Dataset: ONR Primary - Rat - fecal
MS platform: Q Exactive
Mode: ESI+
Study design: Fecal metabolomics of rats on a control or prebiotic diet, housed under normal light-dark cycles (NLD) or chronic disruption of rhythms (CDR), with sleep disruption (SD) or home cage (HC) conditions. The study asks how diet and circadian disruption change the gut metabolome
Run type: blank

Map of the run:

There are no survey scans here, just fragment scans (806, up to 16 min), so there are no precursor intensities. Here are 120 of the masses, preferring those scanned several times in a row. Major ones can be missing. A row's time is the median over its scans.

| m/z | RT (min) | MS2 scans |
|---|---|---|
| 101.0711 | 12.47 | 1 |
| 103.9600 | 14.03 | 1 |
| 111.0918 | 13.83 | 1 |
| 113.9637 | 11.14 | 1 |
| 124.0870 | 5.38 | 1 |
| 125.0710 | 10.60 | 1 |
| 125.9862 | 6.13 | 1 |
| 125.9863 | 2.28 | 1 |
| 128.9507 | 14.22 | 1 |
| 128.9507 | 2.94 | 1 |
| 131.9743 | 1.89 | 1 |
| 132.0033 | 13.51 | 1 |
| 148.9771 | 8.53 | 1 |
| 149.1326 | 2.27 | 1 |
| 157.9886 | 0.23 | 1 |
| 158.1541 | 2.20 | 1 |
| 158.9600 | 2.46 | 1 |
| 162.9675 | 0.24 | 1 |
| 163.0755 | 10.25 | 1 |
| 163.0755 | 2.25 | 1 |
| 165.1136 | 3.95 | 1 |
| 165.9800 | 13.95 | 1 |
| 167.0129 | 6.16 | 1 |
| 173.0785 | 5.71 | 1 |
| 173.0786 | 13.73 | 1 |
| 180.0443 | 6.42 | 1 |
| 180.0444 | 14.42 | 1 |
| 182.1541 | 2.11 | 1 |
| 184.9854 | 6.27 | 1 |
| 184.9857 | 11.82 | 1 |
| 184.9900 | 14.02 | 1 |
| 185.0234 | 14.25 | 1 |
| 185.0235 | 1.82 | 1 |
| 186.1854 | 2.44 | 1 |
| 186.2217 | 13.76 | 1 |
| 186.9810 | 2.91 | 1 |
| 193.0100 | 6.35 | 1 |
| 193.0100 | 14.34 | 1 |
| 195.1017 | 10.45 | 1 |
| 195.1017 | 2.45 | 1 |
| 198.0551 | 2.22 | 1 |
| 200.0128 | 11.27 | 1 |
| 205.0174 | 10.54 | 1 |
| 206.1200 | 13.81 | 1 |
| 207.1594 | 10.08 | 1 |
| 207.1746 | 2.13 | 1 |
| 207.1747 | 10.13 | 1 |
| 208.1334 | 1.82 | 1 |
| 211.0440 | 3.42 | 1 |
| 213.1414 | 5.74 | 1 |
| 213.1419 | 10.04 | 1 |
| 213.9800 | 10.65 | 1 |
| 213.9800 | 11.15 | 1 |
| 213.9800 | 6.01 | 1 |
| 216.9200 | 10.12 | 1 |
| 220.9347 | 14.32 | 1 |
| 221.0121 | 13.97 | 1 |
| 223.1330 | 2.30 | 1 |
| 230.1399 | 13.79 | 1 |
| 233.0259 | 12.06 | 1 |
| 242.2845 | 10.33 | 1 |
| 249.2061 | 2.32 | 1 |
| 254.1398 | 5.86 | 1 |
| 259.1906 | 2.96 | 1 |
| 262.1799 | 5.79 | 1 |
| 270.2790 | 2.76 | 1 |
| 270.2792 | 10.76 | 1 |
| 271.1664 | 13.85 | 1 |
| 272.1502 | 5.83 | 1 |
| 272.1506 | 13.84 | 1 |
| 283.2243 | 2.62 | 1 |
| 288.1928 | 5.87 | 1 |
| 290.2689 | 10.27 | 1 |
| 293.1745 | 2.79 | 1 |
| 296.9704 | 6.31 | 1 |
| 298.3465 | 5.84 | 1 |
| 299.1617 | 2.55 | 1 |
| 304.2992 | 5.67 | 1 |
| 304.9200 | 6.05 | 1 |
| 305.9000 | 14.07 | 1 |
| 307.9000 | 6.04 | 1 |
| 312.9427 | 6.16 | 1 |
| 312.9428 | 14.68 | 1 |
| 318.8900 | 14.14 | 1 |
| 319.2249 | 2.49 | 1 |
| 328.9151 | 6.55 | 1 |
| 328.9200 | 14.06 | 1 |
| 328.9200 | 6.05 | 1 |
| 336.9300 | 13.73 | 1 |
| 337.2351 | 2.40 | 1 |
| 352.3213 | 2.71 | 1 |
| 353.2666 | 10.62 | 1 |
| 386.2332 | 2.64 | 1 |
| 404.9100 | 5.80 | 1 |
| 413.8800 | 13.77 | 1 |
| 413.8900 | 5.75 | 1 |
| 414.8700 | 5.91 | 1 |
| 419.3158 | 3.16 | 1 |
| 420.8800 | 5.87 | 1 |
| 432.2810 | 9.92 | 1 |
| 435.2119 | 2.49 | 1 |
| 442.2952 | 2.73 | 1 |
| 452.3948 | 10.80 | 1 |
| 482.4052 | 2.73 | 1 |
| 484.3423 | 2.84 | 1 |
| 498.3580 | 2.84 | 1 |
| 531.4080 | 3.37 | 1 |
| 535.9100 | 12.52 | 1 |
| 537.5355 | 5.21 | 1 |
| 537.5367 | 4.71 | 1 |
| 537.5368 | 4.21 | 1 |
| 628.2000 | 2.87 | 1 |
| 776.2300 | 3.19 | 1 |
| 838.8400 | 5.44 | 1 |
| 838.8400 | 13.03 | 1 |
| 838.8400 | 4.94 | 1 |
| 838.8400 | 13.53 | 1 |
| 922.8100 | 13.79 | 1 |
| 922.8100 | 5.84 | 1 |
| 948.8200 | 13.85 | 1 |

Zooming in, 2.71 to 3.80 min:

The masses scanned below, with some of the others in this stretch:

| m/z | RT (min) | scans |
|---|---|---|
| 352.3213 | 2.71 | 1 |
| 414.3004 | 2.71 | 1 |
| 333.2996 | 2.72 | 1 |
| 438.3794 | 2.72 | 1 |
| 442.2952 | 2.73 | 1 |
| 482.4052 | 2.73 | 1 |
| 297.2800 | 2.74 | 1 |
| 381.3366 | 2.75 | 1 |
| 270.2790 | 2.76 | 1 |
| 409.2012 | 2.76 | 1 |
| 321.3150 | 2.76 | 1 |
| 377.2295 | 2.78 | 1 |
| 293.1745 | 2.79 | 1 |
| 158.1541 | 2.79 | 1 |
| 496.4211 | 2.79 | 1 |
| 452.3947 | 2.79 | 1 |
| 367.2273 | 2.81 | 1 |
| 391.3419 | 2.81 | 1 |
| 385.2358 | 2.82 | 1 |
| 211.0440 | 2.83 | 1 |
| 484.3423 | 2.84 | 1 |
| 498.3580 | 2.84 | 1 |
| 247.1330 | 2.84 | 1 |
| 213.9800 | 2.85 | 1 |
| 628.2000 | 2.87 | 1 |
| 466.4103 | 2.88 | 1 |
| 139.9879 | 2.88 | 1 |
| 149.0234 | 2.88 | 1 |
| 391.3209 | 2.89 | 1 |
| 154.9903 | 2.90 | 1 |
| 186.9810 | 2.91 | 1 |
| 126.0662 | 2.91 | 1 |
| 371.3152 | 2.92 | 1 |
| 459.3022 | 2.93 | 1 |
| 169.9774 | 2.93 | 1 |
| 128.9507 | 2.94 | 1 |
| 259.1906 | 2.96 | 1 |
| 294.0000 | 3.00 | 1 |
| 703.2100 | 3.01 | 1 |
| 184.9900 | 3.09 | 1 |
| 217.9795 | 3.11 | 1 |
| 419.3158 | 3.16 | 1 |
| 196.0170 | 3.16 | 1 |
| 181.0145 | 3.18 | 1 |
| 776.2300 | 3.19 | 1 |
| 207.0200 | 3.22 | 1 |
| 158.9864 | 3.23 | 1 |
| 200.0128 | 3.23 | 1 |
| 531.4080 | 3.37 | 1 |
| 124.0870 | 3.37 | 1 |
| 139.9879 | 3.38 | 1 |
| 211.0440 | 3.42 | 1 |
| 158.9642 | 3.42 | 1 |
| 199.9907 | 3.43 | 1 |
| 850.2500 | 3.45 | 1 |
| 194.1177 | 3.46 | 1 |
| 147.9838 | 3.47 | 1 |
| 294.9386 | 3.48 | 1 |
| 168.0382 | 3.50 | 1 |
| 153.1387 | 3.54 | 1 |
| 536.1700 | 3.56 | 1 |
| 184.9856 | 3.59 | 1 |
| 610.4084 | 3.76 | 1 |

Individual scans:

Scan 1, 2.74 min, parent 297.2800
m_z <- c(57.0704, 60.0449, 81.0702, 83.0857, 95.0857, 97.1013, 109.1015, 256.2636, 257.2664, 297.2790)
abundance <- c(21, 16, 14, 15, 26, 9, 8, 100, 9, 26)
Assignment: The ion is C19H37O2+. Some main peaks are unassigned, so the spectrum may be mixed.

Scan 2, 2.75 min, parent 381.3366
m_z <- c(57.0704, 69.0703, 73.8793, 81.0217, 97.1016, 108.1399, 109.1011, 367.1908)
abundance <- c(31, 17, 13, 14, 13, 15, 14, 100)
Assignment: Ion formula probably C24H45O3+. Some main peaks are unassigned, so the spectrum may be mixed.

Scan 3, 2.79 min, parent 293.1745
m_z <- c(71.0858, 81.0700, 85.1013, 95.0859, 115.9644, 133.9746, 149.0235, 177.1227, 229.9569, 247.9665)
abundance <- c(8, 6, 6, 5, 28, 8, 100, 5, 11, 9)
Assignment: Ion C17H25O4+, likely [M+H]+ of C17H24O4; structure open. Confidence 0.93. Likely class: Benzene and substituted derivatives.
Assigned peaks: 149.0235: C8H5O3+; 95.0859: C7H11+; 85.1013: C6H13+; 81.0700: C6H9+; 71.0858: C5H11+
Ranked candidates for C17H24O4 [M+H]+: monoisononyl phthalate, CC(C)CCCCCCOC(=O)c1ccccc1C(=O)O, p=0.18; 2-nonoxycarbonylbenzoic acid, CCCCCCCCCOC(=O)c1ccccc1C(=O)O, p=0.17; not listed, p=0.65

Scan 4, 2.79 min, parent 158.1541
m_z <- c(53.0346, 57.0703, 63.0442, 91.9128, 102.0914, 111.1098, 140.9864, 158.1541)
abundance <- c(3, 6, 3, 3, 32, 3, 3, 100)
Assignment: Ion C9H20NO+, likely [M+H]+ of C9H19NO; structure open. Confidence 0.85.
Assigned peaks: 158.1541: precursor; 102.0914: C5H12NO+ (C4H8 lost); 57.0703: C4H9+
Ranked candidates for C9H19NO [M+H]+: N,N-dibutylformamide, CCCCN(C=O)CCCC, p=0.44; N-tert-butyl-2,2-dimethylpropanamide, CC(C)(C)NC(=O)C(C)(C)C, p=0.06; not listed, p=0.50

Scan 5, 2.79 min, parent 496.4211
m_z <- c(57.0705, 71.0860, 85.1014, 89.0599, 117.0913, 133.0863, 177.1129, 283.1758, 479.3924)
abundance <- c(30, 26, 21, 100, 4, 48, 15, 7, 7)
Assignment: Tentatively 3,6,9,12,15,18-Hexaoxadotriacontan-1-ol, CCCCCCCCCCCCCCOCCOCCOCCOCCOCCOCCO or a related isomer (C26H54O7, [M+NH4]+). Confidence 0.53. Likely class: Organooxygen compounds.
Assigned peaks: 479.3924: C26H55O7+ (NH3 lost); 283.1758: C12H27O7+; 117.0913: C6H13O2+; 85.1014: C6H13+; 71.0860: C5H11+; 57.0705: C4H9+
Ranked candidates for C26H54O7 [M+NH4]+: 3,6,9,12,15,18-Hexaoxadotriacontan-1-ol, CCCCCCCCCCCCCCOCCOCCOCCOCCOCCOCCO, p=0.35; not listed, p=0.65

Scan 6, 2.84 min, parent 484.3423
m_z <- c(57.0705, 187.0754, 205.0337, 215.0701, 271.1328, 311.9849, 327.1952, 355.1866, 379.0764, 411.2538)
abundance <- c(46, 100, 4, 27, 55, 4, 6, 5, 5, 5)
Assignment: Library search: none. Tentative formulas, best first: C30H46NO4+, score 0.87. The first would be C30H45NO4 as [M+H]+. Under C30H46NO4+: assigned ions: 411.2538 C26H35O4+, 327.1952 C21H27O3+, 271.1328 C17H19O3+, 215.0701 C13H11O3+, 187.0754 C12H11O2+, 57.0705 C4H9+.

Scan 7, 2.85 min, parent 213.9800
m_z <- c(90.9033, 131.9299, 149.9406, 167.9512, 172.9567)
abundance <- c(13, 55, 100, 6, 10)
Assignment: Likely inorganic or metal-containing ion. Confidence 0.80.

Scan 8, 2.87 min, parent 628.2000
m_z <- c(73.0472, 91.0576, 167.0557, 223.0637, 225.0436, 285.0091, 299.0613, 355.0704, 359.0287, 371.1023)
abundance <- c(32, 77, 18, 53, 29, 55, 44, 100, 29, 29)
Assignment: Likely siloxane background ion. Confidence 0.95.

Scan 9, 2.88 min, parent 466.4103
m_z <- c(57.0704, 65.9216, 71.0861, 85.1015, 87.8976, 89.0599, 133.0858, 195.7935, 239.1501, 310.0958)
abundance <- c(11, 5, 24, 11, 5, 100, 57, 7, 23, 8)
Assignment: Tentatively CCCCCCCCCCCCCCCOCCOCCOCCOCCOCCO or a related isomer (C25H52O6, [M+NH4]+). Confidence 0.57. Likely class: Organooxygen compounds.
Assigned peaks: 239.1501: C10H23O6+; 85.1015: C6H13+; 71.0861: C5H11+; 57.0704: C4H9+

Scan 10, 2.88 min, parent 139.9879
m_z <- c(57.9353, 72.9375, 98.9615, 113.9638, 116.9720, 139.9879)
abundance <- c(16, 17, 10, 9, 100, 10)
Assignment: Likely inorganic or metal-containing ion. Confidence 0.80.

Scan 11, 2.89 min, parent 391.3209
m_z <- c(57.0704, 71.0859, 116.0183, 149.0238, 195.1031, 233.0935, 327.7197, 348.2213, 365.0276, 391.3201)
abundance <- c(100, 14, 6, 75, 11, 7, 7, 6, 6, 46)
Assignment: Ion formula probably C25H43O3+. Confidence 0.78.
Assigned peaks: 391.3201: precursor; 71.0859: C5H11+; 57.0704: C4H9+
Ranked candidates for C25H42O3 [M+H]+: Octyl-3,5-di-tert-butyl-4-hydroxyhydrocinnamate, CCCCCCCCOC(=O)CCc1cc(C(C)(C)C)c(O)c(C(C)(C)C)c1, p=0.17; not listed, p=0.83

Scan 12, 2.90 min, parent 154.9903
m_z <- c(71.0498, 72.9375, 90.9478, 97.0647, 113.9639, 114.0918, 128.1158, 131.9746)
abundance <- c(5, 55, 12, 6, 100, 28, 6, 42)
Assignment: Likely inorganic or metal-containing ion. Confidence 0.80.

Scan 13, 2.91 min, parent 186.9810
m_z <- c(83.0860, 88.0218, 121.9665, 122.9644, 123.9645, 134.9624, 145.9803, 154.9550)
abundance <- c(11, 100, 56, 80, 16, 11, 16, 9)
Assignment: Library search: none. No formula scored well. Precursor loses CH2O2 + H2O to 122.9644.

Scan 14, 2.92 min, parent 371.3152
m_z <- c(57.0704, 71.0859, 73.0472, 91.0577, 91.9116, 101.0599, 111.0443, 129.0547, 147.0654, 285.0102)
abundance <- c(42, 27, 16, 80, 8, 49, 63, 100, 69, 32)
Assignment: Tentatively Di(2-ethylhexyl) adipate, CCCCC(CC)COC(=O)CCCCC(=O)OCC(CC)CCCC (C22H42O4, [M+H]+). Confidence 0.62. Likely class: Fatty Acyls.
Assigned peaks: 147.0654: C6H11O4+; 129.0547: C6H9O3+; 111.0443: C6H7O2+; 101.0599: C5H9O2+; 71.0859: C5H11+; 57.0704: C4H9+
Ranked candidates for C22H42O4 [M+H]+: Di(2-ethylhexyl) adipate, CCCCC(CC)COC(=O)CCCCC(=O)OCC(CC)CCCC, p=0.62; Dioctyl adipate, CCCCCCCCOC(=O)CCCCC(=O)OCCCCCCCC, p=0.07; not listed, p=0.31

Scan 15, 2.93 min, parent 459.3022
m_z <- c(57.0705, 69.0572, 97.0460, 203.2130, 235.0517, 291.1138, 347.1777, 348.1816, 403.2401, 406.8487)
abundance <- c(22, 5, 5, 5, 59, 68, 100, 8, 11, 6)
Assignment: Ion C28H44O3P+, likely [M+H]+ of C28H43O3P; structure open. Confidence 0.89.
Assigned peaks: 403.2401: C24H36O3P+ (C4H8 lost); 347.1777: C20H28O3P+; 291.1138: C16H20O3P+; 235.0517: C12H12O3P+; 57.0705: C4H9+
Ranked candidates for C28H43O3P [M+H]+: bis(2,4-ditert-butylphenyl) hydrogen phosphite, CC(C)(C)c1ccc(OP(O)Oc2ccc(C(C)(C)C)cc2C(C)(C)C)c(C(C)(C)C)c1, p=0.30; bis(3,5-ditert-butylphenyl) hydrogen phosphite, CC(C)(C)c1cc(OP(O)Oc2cc(C(C)(C)C)cc(C(C)(C)C)c2)cc(C(C)(C)C)c1, p=0.03; bis(3,4-ditert-butylphenyl) hydrogen phosphite, CC(C)(C)c1ccc(OP(O)Oc2ccc(C(C)(C)C)c(C(C)(C)C)c2)cc1C(C)(C)C, p=0.03; not listed, p=0.64

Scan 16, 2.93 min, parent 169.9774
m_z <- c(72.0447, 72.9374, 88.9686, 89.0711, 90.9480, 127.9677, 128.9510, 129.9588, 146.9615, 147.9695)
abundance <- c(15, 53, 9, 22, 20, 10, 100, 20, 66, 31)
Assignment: Likely inorganic or metal-containing ion. Confidence 0.80.

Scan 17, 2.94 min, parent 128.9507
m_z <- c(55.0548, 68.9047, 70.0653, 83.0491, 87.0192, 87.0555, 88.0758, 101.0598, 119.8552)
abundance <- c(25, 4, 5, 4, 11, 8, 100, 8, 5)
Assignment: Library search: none. No formula scored well.

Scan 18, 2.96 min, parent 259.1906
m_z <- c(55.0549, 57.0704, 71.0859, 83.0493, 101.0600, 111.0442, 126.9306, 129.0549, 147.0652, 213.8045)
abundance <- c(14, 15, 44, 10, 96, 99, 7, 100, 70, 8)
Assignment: [M+H]+ of C14H26O4; probably Mono(2-ethylhexyl) adipate, CCCCC(CC)COC(=O)CCCCC(=O)O or a near isomer. Confidence 0.83. Likely class: Fatty Acyls.
Assigned peaks: 147.0652: C6H11O4+; 129.0549: C6H9O3+; 111.0442: C6H7O2+; 101.0600: C5H9O2+; 83.0493: C5H7O+; 71.0859: C5H11+; 57.0704: C4H9+; 55.0549: C4H7+
Ranked candidates for C14H26O4 [M+H]+: Mono(2-ethylhexyl) adipate, CCCCC(CC)COC(=O)CCCCC(=O)O, p=0.30; Diisobutyl adipate, CC(C)COC(=O)CCCCC(=O)OCC(C)C, p=0.04; not listed, p=0.66

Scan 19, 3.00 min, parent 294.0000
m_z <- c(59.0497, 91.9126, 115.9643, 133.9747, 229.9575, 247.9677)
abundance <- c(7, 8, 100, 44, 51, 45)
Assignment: Likely inorganic or metal-containing ion. Confidence 0.80.

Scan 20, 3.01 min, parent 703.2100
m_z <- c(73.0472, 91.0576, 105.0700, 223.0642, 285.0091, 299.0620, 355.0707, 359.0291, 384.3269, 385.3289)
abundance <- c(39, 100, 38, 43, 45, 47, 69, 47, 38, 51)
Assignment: Likely siloxane background ion. Confidence 0.95.

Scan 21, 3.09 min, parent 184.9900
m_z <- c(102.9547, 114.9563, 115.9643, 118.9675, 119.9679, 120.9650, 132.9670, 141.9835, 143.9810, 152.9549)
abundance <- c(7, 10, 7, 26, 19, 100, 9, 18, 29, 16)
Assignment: Likely inorganic or metal-containing ion. Confidence 0.80.

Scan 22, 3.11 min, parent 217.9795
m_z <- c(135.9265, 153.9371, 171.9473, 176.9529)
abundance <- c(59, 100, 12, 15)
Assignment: Likely inorganic or metal-containing ion. Confidence 0.80.

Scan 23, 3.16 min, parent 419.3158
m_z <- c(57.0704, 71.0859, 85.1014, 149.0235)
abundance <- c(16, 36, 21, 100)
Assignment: Ion C26H43O4+, likely [M+H]+ of C26H42O4; structure open. Confidence 0.99. Likely class: Benzene and substituted derivatives.
Assigned peaks: 149.0235: C8H5O3+; 85.1014: C6H13+; 71.0859: C5H11+; 57.0704: C4H9+

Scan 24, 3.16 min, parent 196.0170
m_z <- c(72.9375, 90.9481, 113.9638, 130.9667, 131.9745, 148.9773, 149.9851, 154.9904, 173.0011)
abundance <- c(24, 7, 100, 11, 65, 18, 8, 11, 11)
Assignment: Likely inorganic or metal-containing ion. Confidence 0.80.

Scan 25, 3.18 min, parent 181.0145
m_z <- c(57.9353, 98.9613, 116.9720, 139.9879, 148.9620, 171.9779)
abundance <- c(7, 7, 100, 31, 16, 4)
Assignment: Likely inorganic or metal-containing ion. Confidence 0.80.

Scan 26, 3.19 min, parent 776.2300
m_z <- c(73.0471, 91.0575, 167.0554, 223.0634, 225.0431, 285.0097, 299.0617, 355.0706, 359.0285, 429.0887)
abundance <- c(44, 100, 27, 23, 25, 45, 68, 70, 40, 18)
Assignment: Likely siloxane background ion. Confidence 0.95.

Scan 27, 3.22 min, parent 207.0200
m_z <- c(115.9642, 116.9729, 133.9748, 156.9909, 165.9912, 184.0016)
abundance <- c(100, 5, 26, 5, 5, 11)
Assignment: Likely inorganic or metal-containing ion. A better scan would help confirm this. Confidence 0.78.

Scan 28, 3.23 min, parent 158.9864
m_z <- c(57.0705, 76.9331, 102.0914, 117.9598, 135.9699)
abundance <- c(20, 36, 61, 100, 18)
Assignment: Likely inorganic or metal-containing ion. Confidence 0.80.

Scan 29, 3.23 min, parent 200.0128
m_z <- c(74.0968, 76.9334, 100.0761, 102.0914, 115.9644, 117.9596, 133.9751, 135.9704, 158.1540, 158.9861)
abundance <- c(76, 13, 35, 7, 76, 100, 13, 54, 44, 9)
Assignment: Likely inorganic or metal-containing ion. Confidence 0.80.

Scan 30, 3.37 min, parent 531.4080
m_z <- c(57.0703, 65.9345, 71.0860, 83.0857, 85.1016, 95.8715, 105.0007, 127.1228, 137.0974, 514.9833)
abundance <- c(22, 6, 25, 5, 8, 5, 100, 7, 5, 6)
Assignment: Ion formula probably C30H59O5S+. Confidence 0.66.
Assigned peaks: 105.0007: C3H5O2S+; 85.1016: C6H13+; 83.0857: C6H11+; 71.0860: C5H11+; 57.0703: C4H9+
Ranked candidates for C30H58O5S [M+H]+: Didodecyl 3,3'-sulphinylbispropionate, CCCCCCCCCCCCOC(=O)CC[S+]([O-])CCC(=O)OCCCCCCCCCCCC, p=0.28; CCCCCCCCCCCCOC(=O)CCSCCC(=O)OCCCCCCCCCCCCO (in silico), p=0.03; not listed, p=0.69

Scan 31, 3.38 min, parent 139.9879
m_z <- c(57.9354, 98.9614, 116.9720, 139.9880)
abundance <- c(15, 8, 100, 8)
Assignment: Likely inorganic or metal-containing ion. Confidence 0.80.

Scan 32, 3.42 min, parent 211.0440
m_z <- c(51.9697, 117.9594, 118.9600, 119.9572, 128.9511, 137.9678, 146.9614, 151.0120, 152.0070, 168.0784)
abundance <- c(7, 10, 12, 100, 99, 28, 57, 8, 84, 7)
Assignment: Likely inorganic or metal-containing ion. Confidence 0.80.

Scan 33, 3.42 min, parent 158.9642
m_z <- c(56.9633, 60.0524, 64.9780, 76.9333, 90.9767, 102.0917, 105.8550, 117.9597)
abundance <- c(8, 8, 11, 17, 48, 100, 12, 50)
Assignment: Likely salt cluster ion. Confidence 0.80.

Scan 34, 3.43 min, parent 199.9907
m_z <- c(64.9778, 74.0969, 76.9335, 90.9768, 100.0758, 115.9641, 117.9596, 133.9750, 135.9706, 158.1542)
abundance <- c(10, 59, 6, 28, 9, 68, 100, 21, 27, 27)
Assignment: Likely inorganic or metal-containing ion. Confidence 0.80.

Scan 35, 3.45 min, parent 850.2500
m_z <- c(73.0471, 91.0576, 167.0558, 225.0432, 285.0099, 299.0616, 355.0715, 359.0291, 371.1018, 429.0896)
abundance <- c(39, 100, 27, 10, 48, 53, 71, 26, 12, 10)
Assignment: Likely siloxane background ion. Confidence 0.95.

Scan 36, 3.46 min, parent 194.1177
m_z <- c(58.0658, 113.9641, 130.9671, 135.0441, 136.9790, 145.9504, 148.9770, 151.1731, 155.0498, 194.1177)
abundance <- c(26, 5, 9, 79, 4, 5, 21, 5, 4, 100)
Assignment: Ion C11H16NO2+, likely [M]+ of C11H16NO2; structure open. Confidence 0.71.
Assigned peaks: 194.1177: precursor; 135.0441: C8H7O2+ (C3H9N lost); 58.0658: C3H8N+
Ranked candidates for C11H16NO2 [M]+: (3-carboxyphenyl)methyl-trimethylazanium, C[N+](C)(C)Cc1cccc(C(=O)O)c1, p=0.26; (4-carboxyphenyl)methyl-trimethylazanium, C[N+](C)(C)Cc1ccc(C(=O)O)cc1, p=0.18; not listed, p=0.56

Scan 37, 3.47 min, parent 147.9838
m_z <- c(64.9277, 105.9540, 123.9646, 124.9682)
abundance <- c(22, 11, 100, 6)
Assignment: Likely inorganic or metal-containing ion. Confidence 0.80.

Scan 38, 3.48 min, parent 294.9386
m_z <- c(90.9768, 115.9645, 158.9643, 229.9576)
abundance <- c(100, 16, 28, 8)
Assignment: Likely salt cluster ion. Confidence 0.80.

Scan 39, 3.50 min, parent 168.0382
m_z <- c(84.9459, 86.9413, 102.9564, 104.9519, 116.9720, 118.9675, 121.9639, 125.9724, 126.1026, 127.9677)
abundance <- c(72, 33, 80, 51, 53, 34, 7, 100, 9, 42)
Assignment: Likely inorganic or metal-containing ion. Confidence 0.80.

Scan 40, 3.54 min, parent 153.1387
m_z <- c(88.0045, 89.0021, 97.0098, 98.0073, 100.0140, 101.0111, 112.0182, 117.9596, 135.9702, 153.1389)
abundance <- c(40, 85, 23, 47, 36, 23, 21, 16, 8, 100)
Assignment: The ion is C9H17N2+. This ion alone may not settle the call. Some main peaks are unassigned, so the spectrum may be mixed.

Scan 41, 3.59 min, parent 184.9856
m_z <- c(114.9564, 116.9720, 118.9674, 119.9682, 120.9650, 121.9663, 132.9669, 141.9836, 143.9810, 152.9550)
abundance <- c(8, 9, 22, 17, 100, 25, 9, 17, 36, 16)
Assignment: Likely inorganic or metal-containing ion. Confidence 0.80.

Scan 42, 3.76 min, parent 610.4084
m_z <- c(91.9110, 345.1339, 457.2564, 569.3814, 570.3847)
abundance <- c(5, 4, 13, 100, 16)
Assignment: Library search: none. Tentative formulas, best first: C30H61NO9P+, score 0.55. The first would be C30H60NO9P as [M+H]+. Under C30H61NO9P+: fragment formulas: 569.3814 C28H58O9P+, 457.2564 C20H42O9P+.

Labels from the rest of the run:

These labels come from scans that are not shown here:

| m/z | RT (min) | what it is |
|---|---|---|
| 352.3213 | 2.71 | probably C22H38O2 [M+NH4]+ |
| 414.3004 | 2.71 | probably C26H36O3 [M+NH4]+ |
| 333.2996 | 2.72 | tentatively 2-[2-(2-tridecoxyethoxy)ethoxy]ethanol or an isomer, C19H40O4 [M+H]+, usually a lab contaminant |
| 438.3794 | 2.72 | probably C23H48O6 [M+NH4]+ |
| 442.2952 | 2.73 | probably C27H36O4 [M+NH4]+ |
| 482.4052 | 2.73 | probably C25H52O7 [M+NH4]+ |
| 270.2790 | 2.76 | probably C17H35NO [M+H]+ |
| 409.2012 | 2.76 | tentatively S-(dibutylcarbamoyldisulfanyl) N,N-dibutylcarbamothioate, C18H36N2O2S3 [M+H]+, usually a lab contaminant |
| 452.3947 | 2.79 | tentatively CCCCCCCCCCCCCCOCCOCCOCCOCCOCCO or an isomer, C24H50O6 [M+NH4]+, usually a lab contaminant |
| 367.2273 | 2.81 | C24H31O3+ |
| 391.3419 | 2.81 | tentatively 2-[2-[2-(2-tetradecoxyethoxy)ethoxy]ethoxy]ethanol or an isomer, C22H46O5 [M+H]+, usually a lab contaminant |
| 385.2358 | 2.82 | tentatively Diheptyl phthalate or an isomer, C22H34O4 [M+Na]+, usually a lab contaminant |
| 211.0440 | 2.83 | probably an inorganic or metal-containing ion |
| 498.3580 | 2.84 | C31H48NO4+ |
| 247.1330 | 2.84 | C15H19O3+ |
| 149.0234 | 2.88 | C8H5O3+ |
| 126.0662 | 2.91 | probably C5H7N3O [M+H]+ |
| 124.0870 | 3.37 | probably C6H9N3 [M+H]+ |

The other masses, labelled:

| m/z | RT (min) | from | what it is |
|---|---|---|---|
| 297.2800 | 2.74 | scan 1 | probably C19H37O2+ (the spectrum may be mixed) |
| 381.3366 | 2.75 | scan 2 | tentatively C24H45O3+ (the spectrum may be mixed) |
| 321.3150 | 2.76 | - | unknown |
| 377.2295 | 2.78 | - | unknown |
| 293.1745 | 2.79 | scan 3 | probably C17H24O4 [M+H]+ |
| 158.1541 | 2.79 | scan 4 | probably C9H19NO [M+H]+ |
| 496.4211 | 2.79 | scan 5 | tentatively 3,6,9,12,15,18-Hexaoxadotriacontan-1-ol or an isomer, C26H54O7 [M+NH4]+, usually a lab contaminant |
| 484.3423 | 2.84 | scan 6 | unknown |
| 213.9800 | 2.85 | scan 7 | probably an inorganic or metal-containing ion |
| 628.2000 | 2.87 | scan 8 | probably a siloxane background ion |
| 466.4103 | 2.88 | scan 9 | tentatively CCCCCCCCCCCCCCCOCCOCCOCCOCCOCCO or an isomer, C25H52O6 [M+NH4]+, usually a lab contaminant |
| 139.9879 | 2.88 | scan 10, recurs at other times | probably an inorganic or metal-containing ion (perhaps background, or a peak's tail) |
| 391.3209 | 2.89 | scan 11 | tentatively C25H43O3+ |
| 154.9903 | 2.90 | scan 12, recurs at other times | probably an inorganic or metal-containing ion (perhaps background, or a peak's tail) |
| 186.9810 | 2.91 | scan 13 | unknown |
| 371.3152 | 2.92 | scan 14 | tentatively Di(2-ethylhexyl) adipate, C22H42O4 [M+H]+, usually a lab contaminant |
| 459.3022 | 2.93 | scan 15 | probably C28H43O3P [M+H]+ |
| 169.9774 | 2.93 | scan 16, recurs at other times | probably an inorganic or metal-containing ion (perhaps background, or a peak's tail) |
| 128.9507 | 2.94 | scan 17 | unknown |
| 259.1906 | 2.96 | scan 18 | likely Mono(2-ethylhexyl) adipate or an isomer, C14H26O4 [M+H]+, usually a lab contaminant |
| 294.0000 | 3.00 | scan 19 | probably an inorganic or metal-containing ion |
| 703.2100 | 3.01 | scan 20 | probably a siloxane background ion |
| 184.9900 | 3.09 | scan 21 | probably an inorganic or metal-containing ion |
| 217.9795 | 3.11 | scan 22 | probably an inorganic or metal-containing ion |
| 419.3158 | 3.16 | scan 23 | probably C26H42O4 [M+H]+ |
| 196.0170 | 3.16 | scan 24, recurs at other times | probably an inorganic or metal-containing ion (perhaps background, or a peak's tail) |
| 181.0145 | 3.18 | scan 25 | probably an inorganic or metal-containing ion |
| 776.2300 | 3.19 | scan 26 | probably a siloxane background ion |
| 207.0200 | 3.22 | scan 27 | probably an inorganic or metal-containing ion |
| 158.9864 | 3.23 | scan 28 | probably an inorganic or metal-containing ion |
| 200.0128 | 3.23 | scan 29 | probably an inorganic or metal-containing ion |
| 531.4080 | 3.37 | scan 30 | tentatively C30H59O5S+ |
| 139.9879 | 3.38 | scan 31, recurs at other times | probably an inorganic or metal-containing ion (perhaps background, or a peak's tail) |
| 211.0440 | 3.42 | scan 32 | probably an inorganic or metal-containing ion |
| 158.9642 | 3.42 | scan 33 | probably a salt cluster ion |
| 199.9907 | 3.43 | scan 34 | probably an inorganic or metal-containing ion |
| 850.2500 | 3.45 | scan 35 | probably a siloxane background ion |
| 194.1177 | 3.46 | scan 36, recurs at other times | probably C11H16NO2 [M]+ (perhaps background, or a peak's tail) |
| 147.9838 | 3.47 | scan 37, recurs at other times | probably an inorganic or metal-containing ion (perhaps background, or a peak's tail) |
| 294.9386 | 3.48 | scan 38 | probably a salt cluster ion |
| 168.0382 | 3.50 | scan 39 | probably an inorganic or metal-containing ion |
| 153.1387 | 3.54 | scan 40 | probably C9H17N2+ (the spectrum may be mixed) |
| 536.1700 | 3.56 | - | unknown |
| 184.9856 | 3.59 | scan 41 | probably an inorganic or metal-containing ion |
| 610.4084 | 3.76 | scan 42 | unknown |